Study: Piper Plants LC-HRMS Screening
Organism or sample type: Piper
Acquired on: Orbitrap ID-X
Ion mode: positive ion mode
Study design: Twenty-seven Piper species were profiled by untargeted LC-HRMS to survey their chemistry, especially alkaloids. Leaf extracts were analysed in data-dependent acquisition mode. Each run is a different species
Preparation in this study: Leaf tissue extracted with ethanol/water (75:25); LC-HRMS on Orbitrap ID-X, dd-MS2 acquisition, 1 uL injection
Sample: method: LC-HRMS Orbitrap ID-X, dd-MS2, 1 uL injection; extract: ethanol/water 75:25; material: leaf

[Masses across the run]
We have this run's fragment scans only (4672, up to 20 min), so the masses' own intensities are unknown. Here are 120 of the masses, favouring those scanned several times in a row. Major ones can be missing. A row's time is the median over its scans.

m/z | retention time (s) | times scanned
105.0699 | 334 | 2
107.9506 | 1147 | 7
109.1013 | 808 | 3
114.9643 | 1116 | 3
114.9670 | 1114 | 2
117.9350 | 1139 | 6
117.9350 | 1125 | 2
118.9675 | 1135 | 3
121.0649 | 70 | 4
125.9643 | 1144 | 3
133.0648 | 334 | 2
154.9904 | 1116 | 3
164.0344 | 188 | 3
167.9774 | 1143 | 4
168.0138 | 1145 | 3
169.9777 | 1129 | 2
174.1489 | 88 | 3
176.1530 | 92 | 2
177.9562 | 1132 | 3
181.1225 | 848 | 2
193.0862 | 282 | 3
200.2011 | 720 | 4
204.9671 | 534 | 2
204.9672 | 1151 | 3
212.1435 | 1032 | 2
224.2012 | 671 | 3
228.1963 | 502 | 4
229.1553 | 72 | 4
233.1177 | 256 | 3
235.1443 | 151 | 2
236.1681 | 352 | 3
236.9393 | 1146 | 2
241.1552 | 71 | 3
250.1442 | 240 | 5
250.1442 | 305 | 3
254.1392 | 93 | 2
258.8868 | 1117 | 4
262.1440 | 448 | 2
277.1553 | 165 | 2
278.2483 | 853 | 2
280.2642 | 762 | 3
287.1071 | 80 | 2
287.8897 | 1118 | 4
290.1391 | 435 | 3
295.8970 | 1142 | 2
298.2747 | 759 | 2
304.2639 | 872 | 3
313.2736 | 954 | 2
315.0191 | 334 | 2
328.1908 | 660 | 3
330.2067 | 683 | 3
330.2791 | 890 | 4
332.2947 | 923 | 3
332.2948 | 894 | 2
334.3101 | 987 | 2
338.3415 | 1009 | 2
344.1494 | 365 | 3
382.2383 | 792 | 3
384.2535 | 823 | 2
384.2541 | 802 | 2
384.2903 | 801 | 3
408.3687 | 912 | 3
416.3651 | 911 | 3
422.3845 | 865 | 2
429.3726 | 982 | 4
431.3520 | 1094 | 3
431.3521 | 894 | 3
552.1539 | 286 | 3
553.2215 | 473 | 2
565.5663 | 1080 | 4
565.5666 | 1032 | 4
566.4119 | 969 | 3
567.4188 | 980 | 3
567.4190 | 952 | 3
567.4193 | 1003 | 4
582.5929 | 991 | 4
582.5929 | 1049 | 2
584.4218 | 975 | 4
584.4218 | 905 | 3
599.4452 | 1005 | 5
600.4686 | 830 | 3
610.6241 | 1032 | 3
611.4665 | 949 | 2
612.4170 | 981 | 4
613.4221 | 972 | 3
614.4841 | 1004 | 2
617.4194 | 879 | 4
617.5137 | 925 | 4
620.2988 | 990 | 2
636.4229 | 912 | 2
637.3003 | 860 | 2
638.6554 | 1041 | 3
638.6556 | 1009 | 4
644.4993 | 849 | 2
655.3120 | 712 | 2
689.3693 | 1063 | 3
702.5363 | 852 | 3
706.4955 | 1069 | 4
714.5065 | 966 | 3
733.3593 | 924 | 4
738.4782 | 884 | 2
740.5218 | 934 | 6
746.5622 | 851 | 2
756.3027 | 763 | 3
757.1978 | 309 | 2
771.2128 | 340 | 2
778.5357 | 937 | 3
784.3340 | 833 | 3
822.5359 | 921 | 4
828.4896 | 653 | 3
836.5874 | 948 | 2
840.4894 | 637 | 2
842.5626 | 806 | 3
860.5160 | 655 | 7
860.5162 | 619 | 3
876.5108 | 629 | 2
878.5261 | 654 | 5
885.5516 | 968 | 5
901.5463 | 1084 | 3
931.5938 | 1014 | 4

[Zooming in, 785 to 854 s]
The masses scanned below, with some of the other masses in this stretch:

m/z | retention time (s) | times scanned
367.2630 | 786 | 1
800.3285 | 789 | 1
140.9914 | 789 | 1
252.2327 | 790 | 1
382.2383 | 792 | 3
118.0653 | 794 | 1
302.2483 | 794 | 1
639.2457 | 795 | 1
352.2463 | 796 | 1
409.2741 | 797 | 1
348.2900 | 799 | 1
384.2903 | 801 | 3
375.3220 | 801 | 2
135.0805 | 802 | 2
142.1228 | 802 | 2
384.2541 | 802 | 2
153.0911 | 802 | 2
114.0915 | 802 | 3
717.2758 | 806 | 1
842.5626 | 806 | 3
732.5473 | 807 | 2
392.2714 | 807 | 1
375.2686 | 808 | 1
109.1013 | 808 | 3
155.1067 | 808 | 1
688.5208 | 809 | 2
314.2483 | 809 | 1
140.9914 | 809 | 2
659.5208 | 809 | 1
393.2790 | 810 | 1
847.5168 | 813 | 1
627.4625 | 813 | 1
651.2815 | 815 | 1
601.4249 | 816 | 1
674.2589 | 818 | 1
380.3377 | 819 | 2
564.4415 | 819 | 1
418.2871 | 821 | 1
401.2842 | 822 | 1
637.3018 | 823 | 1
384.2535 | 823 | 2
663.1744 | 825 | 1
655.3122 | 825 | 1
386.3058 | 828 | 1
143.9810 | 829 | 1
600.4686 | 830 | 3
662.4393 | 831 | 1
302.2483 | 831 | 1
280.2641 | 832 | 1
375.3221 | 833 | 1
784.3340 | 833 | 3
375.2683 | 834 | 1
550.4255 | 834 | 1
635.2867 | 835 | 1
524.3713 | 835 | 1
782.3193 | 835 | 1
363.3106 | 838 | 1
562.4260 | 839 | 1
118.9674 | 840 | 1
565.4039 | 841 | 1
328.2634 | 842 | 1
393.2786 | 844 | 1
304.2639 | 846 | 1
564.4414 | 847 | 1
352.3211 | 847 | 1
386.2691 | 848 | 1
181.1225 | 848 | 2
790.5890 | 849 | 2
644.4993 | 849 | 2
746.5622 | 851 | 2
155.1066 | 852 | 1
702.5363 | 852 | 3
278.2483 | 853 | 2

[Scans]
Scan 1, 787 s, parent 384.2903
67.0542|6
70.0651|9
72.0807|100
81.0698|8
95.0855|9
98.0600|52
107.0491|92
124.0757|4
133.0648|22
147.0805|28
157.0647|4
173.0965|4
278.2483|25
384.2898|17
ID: Ion formula C25H38NO2+; adduct and structure open. (p = 0.99).
Peaks:
  67.0542 C5H7+
  70.0651 C4H8N+
  72.0807 C4H10N+
  81.0698 C6H9+
  95.0855 C7H11+
  98.0600 C5H8NO+
  107.0491 C7H7O+
  124.0757 C7H10NO+
  133.0648 C9H9O+
  147.0805 C10H11O+
  157.0647 C11H9O+
  173.0965 C12H13O+
  278.2483 C18H32NO+ loss of C7H6O
  384.2898 C25H38NO2+ (precursor)

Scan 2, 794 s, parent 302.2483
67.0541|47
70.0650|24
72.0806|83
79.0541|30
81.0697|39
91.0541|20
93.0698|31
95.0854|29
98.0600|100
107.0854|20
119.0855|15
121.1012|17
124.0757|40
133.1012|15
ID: Ion formula C20H32NO+; adduct and structure open. (p = 1.00).
Peaks:
  67.0541 C5H7+
  70.0650 C4H8N+
  72.0806 C4H10N+
  79.0541 C6H7+
  81.0697 C6H9+
  91.0541 C7H7+
  93.0698 C7H9+
  95.0854 C7H11+
  98.0600 C5H8NO+
  107.0854 C8H11+ loss of C12H21NO
  119.0855 C9H11+ loss of C11H21NO
  121.1012 C9H13+ loss of C11H19NO
  124.0757 C7H10NO+ loss of C13H22
  133.1012 C10H13+ loss of C10H19NO

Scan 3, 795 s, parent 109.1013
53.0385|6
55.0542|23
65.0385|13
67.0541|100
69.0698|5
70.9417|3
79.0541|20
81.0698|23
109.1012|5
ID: Ion formula C8H13+; adduct and structure open. (p = 1.00).
Peaks:
  53.0385 C4H5+ loss of C4H8
  55.0542 C4H7+ loss of C4H6
  65.0385 C5H5+ loss of C3H8
  67.0541 C5H7+ loss of C3H6
  69.0698 C5H9+ loss of C3H4
  79.0541 C6H7+ loss of C2H6
  81.0698 C6H9+ loss of C2H4
  109.1012 C8H13+ (precursor)

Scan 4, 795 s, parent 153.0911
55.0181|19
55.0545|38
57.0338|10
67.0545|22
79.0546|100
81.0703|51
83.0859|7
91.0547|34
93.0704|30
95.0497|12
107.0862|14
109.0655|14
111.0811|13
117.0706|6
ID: C9H13O2+; most likely C9H12O2 as [M+H]+. No structure assigned. (p = 0.76).
Peaks:
  55.0181 C3H3O+ loss of C6H10O
  55.0545 C4H7+ loss of C5H6O2
  57.0338 C3H5O+ loss of C6H8O
  67.0545 C5H7+ loss of C4H6O2
  79.0546 C6H7+ loss of C3H6O2
  81.0703 C6H9+ loss of C3H4O2
  83.0859 C6H11+ loss of C3H2O2
  91.0547 C7H7+ loss of C2H6O2
  93.0704 C7H9+ loss of C2H4O2
  95.0497 C6H7O+ loss of C3H6O
  107.0862 C8H11+ loss of CH2O2
  109.0655 C7H9O+ loss of C2H4O
  111.0811 C7H11O+ loss of C2H2O
  117.0706 C9H9+ loss of 2 H2O

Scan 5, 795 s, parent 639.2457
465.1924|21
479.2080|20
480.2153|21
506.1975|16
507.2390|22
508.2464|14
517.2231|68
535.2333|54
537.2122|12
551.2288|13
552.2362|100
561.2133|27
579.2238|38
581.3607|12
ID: C35H35N4O8+; most likely C35H34N4O8 as [M+H]+. No structure assigned. (p = 0.93). Likely class: Tetrapyrroles and derivatives.
Peaks:
  465.1924 C28H25N4O3+ loss of C7H10O5
  479.2080 C29H27N4O3+ loss of C6H8O5
  480.2153 C31H30NO4+ loss of C4H5N3O4
  506.1975 C32H28NO5+ loss of C3H7N3O3
  537.2122 C31H29N4O5+ loss of C4H6O3
  551.2288 C32H31N4O5+ loss of C3H4O3
  561.2133 C33H29N4O5+ loss of C2H6O3
  579.2238 C33H31N4O6+ loss of C2H4O2

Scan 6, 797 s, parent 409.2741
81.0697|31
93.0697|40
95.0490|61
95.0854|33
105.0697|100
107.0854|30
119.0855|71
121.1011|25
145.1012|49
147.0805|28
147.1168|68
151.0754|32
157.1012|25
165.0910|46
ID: Ion formula C27H37O3+; adduct and structure open. (p = 0.99).
Peaks:
  81.0697 C6H9+
  93.0697 C7H9+
  95.0490 C6H7O+
  95.0854 C7H11+
  105.0697 C8H9+
  107.0854 C8H11+
  119.0855 C9H11+
  121.1011 C9H13+
  145.1012 C11H13+
  147.0805 C10H11O+
  147.1168 C11H15+
  151.0754 C9H11O2+
  157.1012 C12H13+
  165.0910 C10H13O2+

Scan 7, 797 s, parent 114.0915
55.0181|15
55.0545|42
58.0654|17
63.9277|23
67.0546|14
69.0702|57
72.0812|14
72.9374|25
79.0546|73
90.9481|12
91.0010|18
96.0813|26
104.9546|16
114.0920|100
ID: Ion formula C6H12NO+; adduct and structure open. (p = 1.00).
Peaks:
  55.0181 C3H3O+ loss of C3H9N
  55.0545 C4H7+ loss of C2H5NO
  58.0654 C3H8N+ loss of C3H4O
  67.0546 C5H7+ loss of CH5NO
  69.0702 C5H9+ loss of CH3NO
  72.0812 C4H10N+ loss of C2H2O
  79.0546 C6H7+ loss of H2O + NH3
  96.0813 C6H10N+ loss of H2O
  114.0920 C6H12NO+ (precursor)

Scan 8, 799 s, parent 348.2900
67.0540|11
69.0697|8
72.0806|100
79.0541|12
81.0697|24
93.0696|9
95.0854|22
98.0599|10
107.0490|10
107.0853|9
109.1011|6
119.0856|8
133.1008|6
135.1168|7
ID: Ion formula C22H38NO2+; adduct and structure open. (p = 1.00).
Peaks:
  67.0540 C5H7+
  69.0697 C5H9+
  72.0806 C4H10N+
  79.0541 C6H7+
  81.0697 C6H9+
  93.0696 C7H9+
  95.0854 C7H11+
  98.0599 C5H8NO+
  107.0490 C7H7O+
  107.0853 C8H11+
  109.1011 C8H13+
  119.0856 C9H11+
  133.1008 C10H13+
  135.1168 C10H15+

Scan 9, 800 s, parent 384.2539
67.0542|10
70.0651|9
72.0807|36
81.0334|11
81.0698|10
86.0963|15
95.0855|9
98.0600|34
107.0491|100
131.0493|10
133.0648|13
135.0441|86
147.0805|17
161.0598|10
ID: C24H34NO3+; most likely C24H33NO3 as [M+H]+. No structure assigned. (p = 0.93).
Peaks:
  67.0542 C5H7+
  70.0651 C4H8N+
  72.0807 C4H10N+
  81.0334 C5H5O+
  81.0698 C6H9+
  86.0963 C5H12N+
  95.0855 C7H11+
  98.0600 C5H8NO+
  107.0491 C7H7O+
  131.0493 C9H7O+
  133.0648 C9H9O+
  135.0441 C8H7O2+
  147.0805 C10H11O+
  161.0598 C10H9O2+
Ranked candidates for C24H33NO3 [M+H]+:
  O=C(C=CC=CCCCCCCCCc1ccc2c(c1)OCO2)N1CCCC1 (in silico): 0.12
  something else: 0.88

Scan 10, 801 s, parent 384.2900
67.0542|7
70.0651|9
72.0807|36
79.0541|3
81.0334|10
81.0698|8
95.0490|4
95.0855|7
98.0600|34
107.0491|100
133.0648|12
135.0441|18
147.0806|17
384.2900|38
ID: Ion formula C25H38NO2+; adduct and structure open. (p = 0.99).
Peaks:
  67.0542 C5H7+
  70.0651 C4H8N+
  72.0807 C4H10N+
  81.0334 C5H5O+
  81.0698 C6H9+
  95.0855 C7H11+
  98.0600 C5H8NO+
  107.0491 C7H7O+
  133.0648 C9H9O+
  135.0441 C8H7O2+
  147.0806 C10H11O+
  384.2900 C25H38NO2+ (precursor)

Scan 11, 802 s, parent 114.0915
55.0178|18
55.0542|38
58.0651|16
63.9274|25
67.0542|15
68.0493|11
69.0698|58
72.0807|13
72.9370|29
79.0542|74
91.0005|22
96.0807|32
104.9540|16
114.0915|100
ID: Ion formula C6H12NO+; adduct and structure open. (p = 1.00).
Peaks:
  55.0178 C3H3O+ loss of C3H9N
  55.0542 C4H7+ loss of C2H5NO
  58.0651 C3H8N+ loss of C3H4O
  67.0542 C5H7+ loss of CH5NO
  68.0493 C4H6N+ loss of C2H6O
  69.0698 C5H9+ loss of CH3NO
  72.0807 C4H10N+ loss of C2H2O
  79.0542 C6H7+ loss of H2O + NH3
  96.0807 C6H10N+ loss of H2O
  114.0915 C6H12NO+ (precursor)

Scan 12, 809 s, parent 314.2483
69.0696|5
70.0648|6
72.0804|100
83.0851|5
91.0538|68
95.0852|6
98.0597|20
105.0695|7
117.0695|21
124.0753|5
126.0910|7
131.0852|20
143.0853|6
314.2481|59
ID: Ion formula C21H32NO+; adduct and structure open. (p = 1.00).
Peaks:
  69.0696 C5H9+
  70.0648 C4H8N+
  72.0804 C4H10N+
  83.0851 C6H11+
  91.0538 C7H7+
  95.0852 C7H11+
  98.0597 C5H8NO+
  105.0695 C8H9+
  117.0695 C9H9+ loss of C12H23NO
  124.0753 C7H10NO+ loss of C14H22
  126.0910 C7H12NO+ loss of C14H20
  131.0852 C10H11+ loss of C11H21NO
  143.0853 C11H11+ loss of C10H21NO
  314.2481 C21H32NO+ (precursor)

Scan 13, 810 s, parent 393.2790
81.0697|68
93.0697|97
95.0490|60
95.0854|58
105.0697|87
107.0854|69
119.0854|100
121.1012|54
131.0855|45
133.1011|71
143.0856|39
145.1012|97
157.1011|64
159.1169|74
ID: Ion formula C27H37O2+; adduct and structure open. (p = 0.90). Likely class: Prenol lipids.
Peaks:
  81.0697 C6H9+
  93.0697 C7H9+
  95.0490 C6H7O+
  95.0854 C7H11+
  105.0697 C8H9+
  107.0854 C8H11+
  119.0854 C9H11+
  121.1012 C9H13+
  131.0855 C10H11+
  133.1011 C10H13+
  143.0856 C11H11+
  145.1012 C11H13+
  157.1011 C12H13+
  159.1169 C12H15+

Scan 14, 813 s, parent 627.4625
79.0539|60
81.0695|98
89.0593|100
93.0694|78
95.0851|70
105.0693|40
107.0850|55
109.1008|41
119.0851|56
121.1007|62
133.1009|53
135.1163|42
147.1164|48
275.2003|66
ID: Best ion formula, uncertain: C39H63O6+.
Peaks:
  79.0539 C6H7+
  81.0695 C6H9+
  93.0694 C7H9+
  95.0851 C7H11+
  105.0693 C8H9+
  107.0850 C8H11+
  109.1008 C8H13+
  119.0851 C9H11+
  121.1007 C9H13+
  133.1009 C10H13+
  135.1163 C10H15+
  147.1164 C11H15+
  275.2003 C18H27O2+

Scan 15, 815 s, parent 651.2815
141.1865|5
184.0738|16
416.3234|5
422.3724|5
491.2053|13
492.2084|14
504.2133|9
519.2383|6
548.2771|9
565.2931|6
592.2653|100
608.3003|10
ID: Best ion formula, uncertain: C37H39N4O7+. (p = 0.70).
Peaks:
  491.2053 C29H31O7+ loss of C8H8N4
  504.2133 C28H30N3O6+ loss of C9H9NO
  519.2383 C32H31N4O3+ loss of C5H8O4
  592.2653 C35H36N4O5+•
Ranked candidates for C37H38N4O7 [M+H]+:
  C=Cc1c(C)c2cc3nc(c4c5[nH]c(cc6nc(cc1[nH]2)C(C)=C6CC)c(C(=O)O)c5C(=C)C4(O)C(=O)OC)C(CCC(=O)OCC)C3 (in silico): 0.06
  Petasiphyll A, C=Cc1c(C)c2cc3nc(c4c5[nH]c(cc6nc(cc1[nH]2)C(C=O)=C6CC)c(C)c5C(=O)C4(OC)C(=O)OC)C(CCC(=O)OC)C3C: 0.05
  C=Cc1c(C(=O)O)c2cc3nc(c4c5[nH]c(cc6nc(cc1[nH]2)C(C)=C6CC)c(C)c5C(=C)C4(O)C(=O)OC)C(CCC(=O)OCC)C3 (in silico): 0.04
  something else: 0.85

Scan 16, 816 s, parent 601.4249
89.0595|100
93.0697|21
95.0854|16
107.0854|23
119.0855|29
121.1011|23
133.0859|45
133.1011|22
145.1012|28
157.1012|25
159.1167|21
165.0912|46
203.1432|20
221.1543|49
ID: Ion formula C40H57O4+; adduct and structure open. (p = 1.00). Likely class: Prenol lipids.
Peaks:
  93.0697 C7H9+
  95.0854 C7H11+
  107.0854 C8H11+
  119.0855 C9H11+
  121.1011 C9H13+
  133.1011 C10H13+
  145.1012 C11H13+
  157.1012 C12H13+
  159.1167 C12H15+
  165.0912 C10H13O2+
  203.1432 C14H19O+
  221.1543 C14H21O2+

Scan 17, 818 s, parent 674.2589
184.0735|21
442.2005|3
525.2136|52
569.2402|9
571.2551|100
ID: No annotation.

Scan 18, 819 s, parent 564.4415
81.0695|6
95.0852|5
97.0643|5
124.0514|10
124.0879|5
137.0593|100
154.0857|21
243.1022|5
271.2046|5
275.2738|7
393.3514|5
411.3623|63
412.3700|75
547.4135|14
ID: Best ion formula, uncertain: C37H58NO3+. (p = 0.58).
Peaks:
  81.0695 C6H9+
  95.0852 C7H11+
  97.0643 C6H9O+
  124.0514 C7H8O2+•
  137.0593 C8H9O2+
  154.0857 C8H12NO2+
  243.1022 C15H15O3+
  271.2046 C19H27O+
  275.2738 C20H35+
  393.3514 C29H45+ loss of C8H13NO3
  411.3623 C29H47O+ loss of C8H11NO2
  412.3700 C29H48O+•
  547.4135 C37H55O3+ loss of NH3

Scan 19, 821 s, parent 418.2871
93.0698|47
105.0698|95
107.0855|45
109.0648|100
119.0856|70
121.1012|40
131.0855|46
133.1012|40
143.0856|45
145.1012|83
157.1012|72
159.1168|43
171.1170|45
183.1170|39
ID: Fragments with one fitting formula: 171.1170 C13H15+, 159.1168 C12H15+, 157.1012 C12H13+, 145.1012 C11H13+, 143.0856 C11H11+, 133.1012 C10H13+, 131.0855 C10H11+, 121.1012 C9H13+, 119.0856 C9H11+, 109.0648 C7H9O+, 107.0855 C8H11+, 105.0698 C8H9+, 93.0698 C7H9+. Tentative formulas, best first: C26H41ClNO+, score 0.26.

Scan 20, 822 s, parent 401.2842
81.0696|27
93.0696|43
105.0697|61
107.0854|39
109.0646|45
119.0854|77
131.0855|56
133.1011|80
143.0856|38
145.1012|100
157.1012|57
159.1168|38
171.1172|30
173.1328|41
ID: The ion is best explained as C29H37O+.
Peaks:
  81.0696 C6H9+
  93.0696 C7H9+
  105.0697 C8H9+
  107.0854 C8H11+
  109.0646 C7H9O+
  119.0854 C9H11+
  131.0855 C10H11+
  133.1011 C10H13+
  143.0856 C11H11+
  145.1012 C11H13+
  157.1012 C12H13+
  159.1168 C12H15+
  171.1172 C13H15+
  173.1328 C13H17+

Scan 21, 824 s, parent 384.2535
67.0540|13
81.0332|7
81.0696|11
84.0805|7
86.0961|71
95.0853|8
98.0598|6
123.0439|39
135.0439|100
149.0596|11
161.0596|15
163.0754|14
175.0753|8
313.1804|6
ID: Tentative: guineensine (C24H33NO3, [M+H]+), CC(C)CNC(=O)C=CC=CCCCCCCC=Cc1ccc2c(c1)OCO2, or a close isomer. Chain isomers are possible.
Peaks:
  67.0540 C5H7+
  81.0696 C6H9+
  86.0961 C5H12N+
  95.0853 C7H11+
  123.0439 C7H7O2+
  135.0439 C8H7O2+
  149.0596 C9H9O2+
  161.0596 C10H9O2+
  163.0754 C10H11O2+
  175.0753 C11H11O2+

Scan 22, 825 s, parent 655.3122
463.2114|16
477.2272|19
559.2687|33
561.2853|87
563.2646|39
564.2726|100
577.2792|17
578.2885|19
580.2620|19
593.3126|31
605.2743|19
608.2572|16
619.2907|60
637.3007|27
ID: Formula C35H41F3N4O5 ([M+H]+), rings plus double bonds: 16. No structure assigned.
Peaks:
  559.2687 C33H34F3N4O+
  561.2853 C32H38FN4O4+ loss of C3H4F2O
  563.2646 C31H36FN4O5+ loss of C4H6F2
  564.2726 C34H37F3NO3+ loss of CH5N3O2
  580.2620 C32H36F2N3O5+ loss of C3H6FN
  593.3126 C33H42FN4O5+ loss of C2F2
  605.2743 C34H36F3N4O3+
  619.2907 C35H38F3N4O3+ loss of 2 H2O
  637.3007 C35H40F3N4O4+ loss of H2O

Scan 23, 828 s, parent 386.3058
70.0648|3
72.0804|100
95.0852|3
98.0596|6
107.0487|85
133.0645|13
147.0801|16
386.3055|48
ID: Ion formula C25H40NO2+; adduct and structure open. (p = 0.99). Likely class: Phenols.
Peaks:
  72.0804 C4H10N+
  98.0596 C5H8NO+
  107.0487 C7H7O+
  133.0645 C9H9O+
  147.0801 C10H11O+
  386.3055 C25H40NO2+ (precursor)

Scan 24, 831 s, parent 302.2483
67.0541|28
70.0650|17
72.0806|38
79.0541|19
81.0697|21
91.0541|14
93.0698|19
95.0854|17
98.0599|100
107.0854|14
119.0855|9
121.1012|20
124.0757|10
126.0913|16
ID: Ion formula C20H32NO+; adduct and structure open. (p = 1.00). Likely class: Pyrrolidines.
Peaks:
  67.0541 C5H7+
  70.0650 C4H8N+
  72.0806 C4H10N+
  79.0541 C6H7+
  81.0697 C6H9+
  91.0541 C7H7+
  93.0698 C7H9+
  95.0854 C7H11+
  98.0599 C5H8NO+
  107.0854 C8H11+ loss of C12H21NO
  119.0855 C9H11+ loss of C11H21NO
  121.1012 C9H13+ loss of C11H19NO
  124.0757 C7H10NO+ loss of C13H22
  126.0913 C7H12NO+ loss of C13H20

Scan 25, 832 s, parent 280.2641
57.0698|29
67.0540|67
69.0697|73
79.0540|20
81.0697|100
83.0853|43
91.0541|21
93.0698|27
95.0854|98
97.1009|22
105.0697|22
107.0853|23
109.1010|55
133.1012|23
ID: Ion formula C18H34NO+; adduct and structure open. (p = 1.00). Likely class: Fatty Acyls.
Peaks:
  57.0698 C4H9+
  67.0540 C5H7+
  69.0697 C5H9+
  79.0540 C6H7+
  81.0697 C6H9+ loss of C12H25NO
  83.0853 C6H11+ loss of C12H23NO
  91.0541 C7H7+
  93.0698 C7H9+ loss of C11H25NO
  95.0854 C7H11+ loss of C11H23NO
  97.1009 C7H13+ loss of C11H21NO
  105.0697 C8H9+
  107.0853 C8H11+ loss of C10H23NO
  109.1010 C8H13+ loss of C10H21NO
  133.1012 C10H13+

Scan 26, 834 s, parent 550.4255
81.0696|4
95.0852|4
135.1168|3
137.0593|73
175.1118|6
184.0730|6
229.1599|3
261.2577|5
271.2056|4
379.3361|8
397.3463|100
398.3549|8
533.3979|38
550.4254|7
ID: Best ion formula, uncertain: C36H56NO3+. (p = 0.81).
Peaks:
  81.0696 C6H9+
  95.0852 C7H11+
  137.0593 C8H9O2+
  175.1118 C12H15O+
  261.2577 C19H33+
  271.2056 C19H27O+
  379.3361 C28H43+ loss of C8H13NO3
  397.3463 C28H45O+ loss of C8H11NO2
  533.3979 C36H53O3+ loss of NH3
  550.4254 C36H56NO3+ (precursor)

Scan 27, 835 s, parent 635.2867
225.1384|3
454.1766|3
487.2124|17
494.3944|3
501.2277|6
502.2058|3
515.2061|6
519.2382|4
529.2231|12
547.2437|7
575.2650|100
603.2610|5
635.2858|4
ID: C37H39N4O6+; most likely C37H38N4O6 as [M+H]+. No structure assigned. (p = 0.96).
Peaks:
  515.2061 C32H27N4O3+ loss of C5H12O3
  529.2231 C33H29N4O3+ loss of C4H10O3
  575.2650 C35H35N4O4+ loss of C2H4O2
  603.2610 C36H35N4O5+ loss of CH4O
  635.2858 C37H39N4O6+ (precursor)

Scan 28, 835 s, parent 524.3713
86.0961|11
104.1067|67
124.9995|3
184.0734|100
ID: lysophosphatidylcholine; LPC 18:0; C26H54NO7P; [M+H]+. The spectrum gives chain length, not branching or attachment site.
Peaks:
  86.0961 C5H12N+
  104.1067 C5H14NO+
  184.0734 C5H15NO4P+

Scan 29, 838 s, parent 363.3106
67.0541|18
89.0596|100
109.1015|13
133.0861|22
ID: [M+H]+ of C20H42O5; probably 3,6,9,12-Tetraoxatetracosan-1-ol, CCCCCCCCCCCCOCCOCCOCCOCCO or a near isomer. (p = 0.81). Likely class: Organooxygen compounds.
Peaks:
  67.0541 C5H7+
  109.1015 C8H13+
Ranked candidates for C20H42O5 [M+H]+:
  3,6,9,12-Tetraoxatetracosan-1-ol, CCCCCCCCCCCCOCCOCCOCCOCCO: 0.47
  1-[2-[2-[2-(2-hexoxyethoxy)ethoxy]ethoxy]ethoxy]hexane, CCCCCCOCCOCCOCCOCCOCCCCCC: 0.14
  1-[2-[2-[2-(2-pentoxyethoxy)ethoxy]ethoxy]ethoxy]heptane, CCCCCCCOCCOCCOCCOCCOCCCCC: 0.12
  2-[2-[2-[2-(2-methylundecoxy)ethoxy]ethoxy]ethoxy]ethanol, CCCCCCCCCC(C)COCCOCCOCCOCCO: 0.04
  something else: 0.23

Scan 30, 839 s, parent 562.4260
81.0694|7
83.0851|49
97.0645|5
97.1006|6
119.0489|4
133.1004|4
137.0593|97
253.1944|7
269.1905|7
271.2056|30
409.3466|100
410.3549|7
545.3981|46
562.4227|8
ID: Ion formula C37H56NO3+; adduct and structure open. (p = 0.91).
Peaks:
  81.0694 C6H9+
  83.0851 C6H11+
  97.0645 C6H9O+
  97.1006 C7H13+
  133.1004 C10H13+
  137.0593 C8H9O2+
  253.1944 C19H25+
  269.1905 C19H25O+
  271.2056 C19H27O+
  409.3466 C29H45O+ loss of C8H11NO2
  545.3981 C37H53O3+ loss of NH3
  562.4227 C37H56NO3+ (precursor)

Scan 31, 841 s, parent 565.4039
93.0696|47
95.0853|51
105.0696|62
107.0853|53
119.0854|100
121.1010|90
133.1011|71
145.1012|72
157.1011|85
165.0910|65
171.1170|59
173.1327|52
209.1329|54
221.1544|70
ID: Ion formula C40H53O2+; adduct and structure open. (p = 0.99). Likely class: Prenol lipids.
Peaks:
  93.0696 C7H9+
  95.0853 C7H11+
  105.0696 C8H9+
  107.0853 C8H11+
  119.0854 C9H11+
  121.1010 C9H13+
  133.1011 C10H13+
  145.1012 C11H13+
  157.1011 C12H13+
  165.0910 C10H13O2+
  171.1170 C13H15+
  173.1327 C13H17+
  209.1329 C16H17+
Ranked candidates for C40H52O2 [M+H]+:
  Alloxanthin, CC(C#CC1=C(C)CC(O)CC1(C)C)=CC=CC(C)=CC=CC=C(C)C=CC=C(C)C#CC1=C(C)CC(O)CC1(C)C: 0.07
  CC(C#CC1=C(C)C=CCC1(C)C)=CC=CC(C)=CC=CC=C(C)C=CC=C(C)C=CC12OC(CC1(C)C)CC2(C)O (in silico): 0.03
  something else: 0.90

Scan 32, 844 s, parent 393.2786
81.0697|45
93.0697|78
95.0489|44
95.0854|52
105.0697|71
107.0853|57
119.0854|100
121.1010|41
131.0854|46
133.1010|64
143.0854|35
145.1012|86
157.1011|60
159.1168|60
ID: C27H37O2+; most likely C27H36O2 as [M+H]+. No structure assigned. (p = 0.75).
Peaks:
  81.0697 C6H9+
  93.0697 C7H9+
  95.0489 C6H7O+
  95.0854 C7H11+
  105.0697 C8H9+
  107.0853 C8H11+
  119.0854 C9H11+
  121.1010 C9H13+
  131.0854 C10H11+
  133.1010 C10H13+
  143.0854 C11H11+
  145.1012 C11H13+
  157.1011 C12H13+
  159.1168 C12H15+
Ranked candidates for C27H36O2 [M+H]+:
  3-hydroxy-10'-apo-alpha-carotenal, CC(C=CC=O)=CC=CC=C(C)C=CC=C(C)C=CC1C(C)=CC(O)CC1(C)C: 0.21
  something else: 0.79

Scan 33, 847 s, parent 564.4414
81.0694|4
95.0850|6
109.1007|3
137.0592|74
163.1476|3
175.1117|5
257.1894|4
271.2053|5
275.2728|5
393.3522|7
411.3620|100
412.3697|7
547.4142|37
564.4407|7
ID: Best ion formula, uncertain: C37H58NO3+. (p = 0.79).
Peaks:
  81.0694 C6H9+
  95.0850 C7H11+
  137.0592 C8H9O2+
  175.1117 C12H15O+
  271.2053 C19H27O+
  275.2728 C20H35+
  393.3522 C29H45+ loss of C8H13NO3
  411.3620 C29H47O+ loss of C8H11NO2
  547.4142 C37H55O3+ loss of NH3
  564.4407 C37H58NO3+ (precursor)

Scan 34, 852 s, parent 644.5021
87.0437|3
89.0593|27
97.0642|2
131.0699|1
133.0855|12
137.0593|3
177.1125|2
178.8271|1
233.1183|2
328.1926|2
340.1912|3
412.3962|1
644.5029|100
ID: Fragments with one fitting formula: 133.0855 C6H13O3+, 89.0593 C4H9O2+, 87.0437 C4H7O2+. Often a marker: 133.0855 (polyethylene glycol unit), 89.0593 (polyethylene glycol unit); isomers are possible.

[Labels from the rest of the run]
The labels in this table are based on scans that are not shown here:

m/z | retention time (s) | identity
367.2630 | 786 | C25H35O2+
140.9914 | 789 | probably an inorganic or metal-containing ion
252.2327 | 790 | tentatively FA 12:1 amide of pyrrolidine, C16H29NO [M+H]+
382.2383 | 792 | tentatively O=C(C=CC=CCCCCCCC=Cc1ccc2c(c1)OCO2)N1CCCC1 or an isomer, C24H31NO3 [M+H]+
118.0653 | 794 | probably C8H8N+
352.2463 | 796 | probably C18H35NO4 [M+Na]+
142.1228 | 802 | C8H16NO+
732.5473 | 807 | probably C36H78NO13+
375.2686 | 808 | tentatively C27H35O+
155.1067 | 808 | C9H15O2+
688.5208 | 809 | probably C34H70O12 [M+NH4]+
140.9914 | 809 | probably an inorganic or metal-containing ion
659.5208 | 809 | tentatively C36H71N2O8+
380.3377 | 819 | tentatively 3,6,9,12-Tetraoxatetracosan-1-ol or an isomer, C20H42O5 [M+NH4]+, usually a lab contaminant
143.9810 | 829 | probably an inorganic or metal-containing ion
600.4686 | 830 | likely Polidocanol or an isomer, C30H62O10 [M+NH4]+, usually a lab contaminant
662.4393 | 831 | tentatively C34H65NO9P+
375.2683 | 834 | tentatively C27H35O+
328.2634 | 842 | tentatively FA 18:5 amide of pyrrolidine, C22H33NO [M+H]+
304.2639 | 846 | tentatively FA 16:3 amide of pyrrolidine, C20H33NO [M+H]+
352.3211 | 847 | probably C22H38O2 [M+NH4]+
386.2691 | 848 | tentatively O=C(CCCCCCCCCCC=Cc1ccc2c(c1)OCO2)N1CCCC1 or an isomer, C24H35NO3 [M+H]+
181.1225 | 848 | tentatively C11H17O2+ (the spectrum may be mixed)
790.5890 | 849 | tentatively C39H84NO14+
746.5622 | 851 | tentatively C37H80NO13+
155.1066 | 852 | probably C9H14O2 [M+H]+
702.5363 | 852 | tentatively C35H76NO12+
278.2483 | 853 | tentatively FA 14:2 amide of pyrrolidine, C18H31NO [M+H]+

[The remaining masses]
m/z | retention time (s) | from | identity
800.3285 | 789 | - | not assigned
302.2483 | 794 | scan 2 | C20H32NO+
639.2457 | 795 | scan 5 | probably C35H34N4O8 [M+H]+
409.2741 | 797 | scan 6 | C27H37O3+
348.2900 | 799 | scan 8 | C22H38NO2+
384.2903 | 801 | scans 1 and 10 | C25H38NO2+
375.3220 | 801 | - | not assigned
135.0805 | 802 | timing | probably [M+H-H2O]+ of the molecule that gives 153.0911 (C9H12O2)
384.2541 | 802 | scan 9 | probably C24H33NO3 [M+H]+
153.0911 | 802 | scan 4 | probably C9H12O2 [M+H]+
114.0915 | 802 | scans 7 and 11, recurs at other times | C6H12NO+ (perhaps background, or a peak's tail)
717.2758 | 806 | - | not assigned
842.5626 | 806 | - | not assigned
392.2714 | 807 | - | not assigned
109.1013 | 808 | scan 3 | C8H13+
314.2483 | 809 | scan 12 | C21H32NO+
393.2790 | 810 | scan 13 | C27H37O2+
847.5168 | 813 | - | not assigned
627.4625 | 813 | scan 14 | tentatively C39H63O6+
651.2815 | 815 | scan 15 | tentatively C37H39N4O7+
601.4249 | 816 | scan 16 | C40H57O4+
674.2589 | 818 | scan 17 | not assigned
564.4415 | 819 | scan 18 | tentatively C37H58NO3+
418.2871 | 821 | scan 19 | not assigned
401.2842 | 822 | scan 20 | C29H37O+
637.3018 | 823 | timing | probably [M+H-H2O]+ of the molecule that gives 655.3122 (C35H41F3N4O5)
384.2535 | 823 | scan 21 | tentatively guineensine or an isomer, C24H33NO3 [M+H]+
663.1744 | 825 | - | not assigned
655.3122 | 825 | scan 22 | probably C35H41F3N4O5 [M+H]+
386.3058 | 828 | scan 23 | C25H40NO2+
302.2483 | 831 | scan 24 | C20H32NO+
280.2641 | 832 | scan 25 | C18H34NO+
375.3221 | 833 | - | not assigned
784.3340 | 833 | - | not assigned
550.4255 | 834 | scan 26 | tentatively C36H56NO3+
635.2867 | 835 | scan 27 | probably C37H38N4O6 [M+H]+
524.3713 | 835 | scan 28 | LPC 18:0, C26H54NO7P [M+H]+
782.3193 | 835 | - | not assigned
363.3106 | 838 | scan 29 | likely 3,6,9,12-Tetraoxatetracosan-1-ol or an isomer, C20H42O5 [M+H]+, usually a lab contaminant
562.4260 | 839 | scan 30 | C37H56NO3+
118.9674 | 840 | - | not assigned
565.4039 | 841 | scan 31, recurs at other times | C40H53O2+ (perhaps background, or a peak's tail)
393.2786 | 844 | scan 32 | probably C27H36O2 [M+H]+
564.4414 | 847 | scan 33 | tentatively C37H58NO3+
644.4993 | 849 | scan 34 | not assigned

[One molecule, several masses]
- At 802 s, 2 masses probably come from one molecule, C9H12O2: 153.0911 [M+H]+ and 135.0805 [M+H-H2O]+.
- At 825 s, 2 masses probably come from one molecule, C35H41F3N4O5: 655.3122 [M+H]+ and 637.3018 [M+H-H2O]+.